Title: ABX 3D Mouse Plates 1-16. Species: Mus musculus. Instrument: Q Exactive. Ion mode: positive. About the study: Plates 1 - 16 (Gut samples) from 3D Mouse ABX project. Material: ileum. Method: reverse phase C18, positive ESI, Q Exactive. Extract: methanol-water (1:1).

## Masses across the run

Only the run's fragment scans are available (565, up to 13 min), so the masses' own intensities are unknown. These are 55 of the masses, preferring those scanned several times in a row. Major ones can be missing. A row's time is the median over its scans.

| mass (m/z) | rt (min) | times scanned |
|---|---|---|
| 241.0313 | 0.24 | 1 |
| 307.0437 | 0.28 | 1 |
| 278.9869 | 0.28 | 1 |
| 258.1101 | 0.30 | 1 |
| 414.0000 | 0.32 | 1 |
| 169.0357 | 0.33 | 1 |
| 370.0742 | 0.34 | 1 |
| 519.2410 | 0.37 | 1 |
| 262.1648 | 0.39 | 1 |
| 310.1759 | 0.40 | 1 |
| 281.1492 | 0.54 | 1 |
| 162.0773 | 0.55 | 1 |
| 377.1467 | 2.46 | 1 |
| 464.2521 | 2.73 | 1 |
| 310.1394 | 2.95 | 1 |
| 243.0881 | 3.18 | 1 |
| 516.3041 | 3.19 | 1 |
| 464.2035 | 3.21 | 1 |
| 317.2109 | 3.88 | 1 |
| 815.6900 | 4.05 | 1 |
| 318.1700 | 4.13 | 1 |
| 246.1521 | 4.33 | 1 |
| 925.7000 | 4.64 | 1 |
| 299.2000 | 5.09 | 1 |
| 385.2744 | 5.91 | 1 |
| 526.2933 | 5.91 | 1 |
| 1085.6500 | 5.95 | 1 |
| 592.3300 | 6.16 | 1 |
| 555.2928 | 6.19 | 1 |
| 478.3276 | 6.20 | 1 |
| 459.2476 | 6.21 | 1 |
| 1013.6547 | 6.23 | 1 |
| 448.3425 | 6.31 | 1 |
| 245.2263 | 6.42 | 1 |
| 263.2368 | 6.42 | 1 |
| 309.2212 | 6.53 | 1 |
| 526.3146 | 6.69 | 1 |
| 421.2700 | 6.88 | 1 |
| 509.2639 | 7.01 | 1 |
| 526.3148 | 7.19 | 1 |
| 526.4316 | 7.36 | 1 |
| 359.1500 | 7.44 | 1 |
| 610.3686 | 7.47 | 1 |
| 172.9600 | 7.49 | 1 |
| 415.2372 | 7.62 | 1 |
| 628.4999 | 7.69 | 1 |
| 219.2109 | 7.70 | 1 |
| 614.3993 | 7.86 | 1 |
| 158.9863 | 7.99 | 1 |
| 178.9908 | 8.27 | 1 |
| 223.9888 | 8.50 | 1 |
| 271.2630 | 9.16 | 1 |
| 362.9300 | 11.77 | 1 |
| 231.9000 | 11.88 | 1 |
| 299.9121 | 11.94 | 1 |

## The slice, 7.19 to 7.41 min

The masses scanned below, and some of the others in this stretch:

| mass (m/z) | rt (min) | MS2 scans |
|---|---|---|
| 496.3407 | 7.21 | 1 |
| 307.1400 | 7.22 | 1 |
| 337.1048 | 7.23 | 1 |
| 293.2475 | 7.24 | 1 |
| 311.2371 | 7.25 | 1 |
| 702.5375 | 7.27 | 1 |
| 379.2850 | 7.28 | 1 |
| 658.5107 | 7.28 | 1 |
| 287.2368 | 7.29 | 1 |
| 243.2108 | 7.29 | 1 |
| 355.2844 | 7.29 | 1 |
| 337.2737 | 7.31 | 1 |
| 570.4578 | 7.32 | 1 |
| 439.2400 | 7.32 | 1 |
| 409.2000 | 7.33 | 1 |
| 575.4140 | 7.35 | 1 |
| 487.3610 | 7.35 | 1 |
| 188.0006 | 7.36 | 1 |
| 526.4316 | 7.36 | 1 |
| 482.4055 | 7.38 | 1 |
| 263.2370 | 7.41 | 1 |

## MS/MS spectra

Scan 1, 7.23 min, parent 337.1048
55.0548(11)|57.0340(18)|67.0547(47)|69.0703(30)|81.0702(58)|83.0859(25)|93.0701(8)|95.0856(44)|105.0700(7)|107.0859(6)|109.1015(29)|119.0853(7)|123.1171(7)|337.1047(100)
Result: Likely formula C18H18O5 ([M+Na]+, ion C18H18NaO5+).
Fragment ions: 55.0548 C4H7+; 57.0340 C3H5O+; 67.0547 C5H7+; 69.0703 C5H9+; 81.0702 C6H9+; 83.0859 C6H11+; 93.0701 C7H9+; 95.0856 C7H11+; 105.0700 C8H9+; 107.0859 C8H11+; 109.1015 C8H13+; 119.0853 C9H11+; 337.1047 C18H18NaO5+ precursor

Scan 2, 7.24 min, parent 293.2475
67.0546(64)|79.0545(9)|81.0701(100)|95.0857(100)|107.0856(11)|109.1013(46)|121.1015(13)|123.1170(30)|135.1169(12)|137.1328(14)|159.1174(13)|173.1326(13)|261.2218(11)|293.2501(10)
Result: Tentatively the lipid FA 18:3 methyl ester (C19H32O2, [M+H]+).
Fragment ions: 67.0546 C5H7+; 79.0545 C6H7+; 81.0701 C6H9+; 95.0857 C7H11+; 107.0856 C8H11+; 109.1013 C8H13+; 121.1015 C9H13+; 123.1170 C9H15+; 135.1169 C10H15+; 137.1328 C10H17+; 159.1174 C12H15+; 261.2218 C18H29O+; 293.2501 C19H33O2+ precursor

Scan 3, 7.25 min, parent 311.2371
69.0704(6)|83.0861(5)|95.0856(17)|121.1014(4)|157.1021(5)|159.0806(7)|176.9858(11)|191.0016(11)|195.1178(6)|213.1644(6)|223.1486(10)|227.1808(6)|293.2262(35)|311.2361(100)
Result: Tentatively the lipid FA 22:6 (C22H32O2, [M+H-H2O]+).
Fragment ions: 69.0704 C5H9+; 83.0861 C6H11+; 95.0856 C7H11+; 121.1014 C9H13+; 157.1021 C12H13+; 159.0806 C11H11O+; 195.1178 C15H15+; 213.1644 C16H21+; 223.1486 C17H19+; 293.2262 C22H29+; 311.2361 C22H31O+ precursor

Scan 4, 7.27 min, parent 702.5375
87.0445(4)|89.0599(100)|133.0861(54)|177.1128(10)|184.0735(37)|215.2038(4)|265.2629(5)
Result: Fragments with one fitting formula: 133.0861 C6H13O3+, 89.0599 C4H9O2+. Often a marker: 133.0861 (polyethylene glycol unit), 89.0599 (polyethylene glycol unit); isomers are possible. Formula: undetermined. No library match.

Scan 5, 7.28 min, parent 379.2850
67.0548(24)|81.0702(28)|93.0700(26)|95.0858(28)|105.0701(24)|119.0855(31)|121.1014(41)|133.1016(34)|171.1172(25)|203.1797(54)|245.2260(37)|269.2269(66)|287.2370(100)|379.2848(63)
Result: Likely formula C23H38O4 ([M+H]+, ion C23H39O4+). Likely class: Glycerolipids.
Fragment ions: 67.0548 C5H7+; 81.0702 C6H9+; 93.0700 C7H9+; 95.0858 C7H11+; 105.0701 C8H9+; 119.0855 C9H11+; 121.1014 C9H13+; 133.1016 C10H13+; 171.1172 C13H15+; 203.1797 C15H23+; 245.2260 C18H29+; 269.2269 C20H29+; 287.2370 C20H31O+; 379.2848 C23H39O4+ precursor

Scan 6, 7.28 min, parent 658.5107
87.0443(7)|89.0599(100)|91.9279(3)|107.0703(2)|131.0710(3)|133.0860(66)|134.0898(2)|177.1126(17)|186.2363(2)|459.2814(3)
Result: Likely formula C33H68O11 ([M+NH4]+, ion C33H72NO11+). Likely class: Organooxygen compounds.
Fragment ions: 87.0443 C4H7O2+; 89.0599 C4H9O2+; 133.0860 C6H13O3+; 177.1126 C8H17O4+
Possible structures for C33H68O11 [M+NH4]+ (probability): 0.23 C13-Alcohol-10-ethoxylate, CCCCCCCCCCCCCOCCOCCOCCOCCOCCOCCOCCOCCOCCOCCO; 0.20 CCCCCCCCCCCC(C)OCCOCCOCCOCCOCCOCCOCCOCCOCCOCCO; 0.05 CC(C)CCCCCCCCCCOCCOCCOCCOCCOCCOCCOCCOCCOCCOCCO; 0.52 not listed

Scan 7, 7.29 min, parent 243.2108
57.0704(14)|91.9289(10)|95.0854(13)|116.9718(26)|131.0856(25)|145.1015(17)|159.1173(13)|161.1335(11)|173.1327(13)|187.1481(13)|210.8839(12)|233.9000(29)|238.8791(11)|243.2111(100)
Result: Tentative composition C18H27+. May be an in-source fragment.
Fragment ions: 57.0704 C4H9+; 95.0854 C7H11+; 131.0856 C10H11+; 145.1015 C11H13+; 159.1173 C12H15+; 161.1335 C12H17+; 173.1327 C13H17+; 187.1481 C14H19+; 243.2111 C18H27+ precursor

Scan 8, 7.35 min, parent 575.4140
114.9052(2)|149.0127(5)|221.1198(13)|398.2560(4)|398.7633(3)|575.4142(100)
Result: The ion is C29H60NaO9+. Another ion of the same compound would help confirm this.

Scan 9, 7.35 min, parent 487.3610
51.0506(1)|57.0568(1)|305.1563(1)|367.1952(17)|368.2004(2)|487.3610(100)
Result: The ion is C25H52NaO7+. Another ion of the same compound would help confirm this.

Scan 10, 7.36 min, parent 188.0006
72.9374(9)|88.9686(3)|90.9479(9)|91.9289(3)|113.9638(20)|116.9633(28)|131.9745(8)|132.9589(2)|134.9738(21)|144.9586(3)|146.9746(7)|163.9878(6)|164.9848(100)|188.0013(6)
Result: Likely inorganic or metal-containing ion.

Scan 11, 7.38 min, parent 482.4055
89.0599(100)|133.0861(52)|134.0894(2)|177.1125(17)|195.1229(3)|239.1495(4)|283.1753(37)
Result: Likely formula C25H52O7 ([M+NH4]+, ion C25H56NO7+). Likely class: Organooxygen compounds.
Fragment ions: 283.1753 C12H27O7+
Possible structures for C25H52O7 [M+NH4]+ (probability): 0.27 CCCCCCCCCCCCCOCCOCCOCCOCCOCCOCCO; 0.08 CCCCCCCCCCCC(C)OCCOCCOCCOCCOCCOCCO (in silico); 0.65 not listed

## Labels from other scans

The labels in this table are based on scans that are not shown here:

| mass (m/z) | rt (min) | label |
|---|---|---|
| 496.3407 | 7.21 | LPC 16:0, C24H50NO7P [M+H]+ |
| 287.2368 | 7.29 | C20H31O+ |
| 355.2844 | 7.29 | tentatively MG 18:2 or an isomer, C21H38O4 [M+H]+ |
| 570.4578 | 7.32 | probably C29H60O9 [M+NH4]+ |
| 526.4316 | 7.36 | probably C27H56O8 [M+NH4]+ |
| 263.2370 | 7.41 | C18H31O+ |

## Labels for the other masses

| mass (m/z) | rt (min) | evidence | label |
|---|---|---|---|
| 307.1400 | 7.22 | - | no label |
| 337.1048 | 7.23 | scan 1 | probably C18H18O5 [M+Na]+ |
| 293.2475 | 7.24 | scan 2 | tentatively FA 18:3 methyl ester, C19H32O2 [M+H]+ |
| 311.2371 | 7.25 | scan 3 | tentatively FA 22:6, C22H32O2 [M+H-H2O]+ |
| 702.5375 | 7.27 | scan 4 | no label |
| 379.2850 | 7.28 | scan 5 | probably C23H38O4 [M+H]+ |
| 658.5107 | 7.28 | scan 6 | probably C33H68O11 [M+NH4]+ |
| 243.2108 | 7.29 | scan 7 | tentatively C18H27+ |
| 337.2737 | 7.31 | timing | probably [M+H-H2O]+ of the molecule that gives 355.2844 (tentatively MG 18:2 or an isomer) |
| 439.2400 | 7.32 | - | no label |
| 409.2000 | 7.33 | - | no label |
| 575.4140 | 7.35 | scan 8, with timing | probably [M+Na]+ of the molecule that gives 570.4578 (C29H60O9) |
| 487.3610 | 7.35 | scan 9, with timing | probably [M+Na]+ of the molecule that gives 482.4055 (C25H52O7) |
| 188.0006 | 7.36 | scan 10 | probably an inorganic or metal-containing ion |
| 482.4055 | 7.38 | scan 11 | probably C25H52O7 [M+NH4]+ |

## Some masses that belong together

- At 7.29 min, 2 masses probably come from one molecule, tentatively MG 18:2 or an isomer (C21H38O4): 355.2844 [M+H]+ and 337.2737 [M+H-H2O]+.
- At 7.32 min, 2 masses probably come from one molecule, C29H60O9: 570.4578 [M+NH4]+ and 575.4140 [M+Na]+.
- At 7.38 min, 2 masses probably come from one molecule, C25H52O7: 482.4055 [M+NH4]+ and 487.3610 [M+Na]+.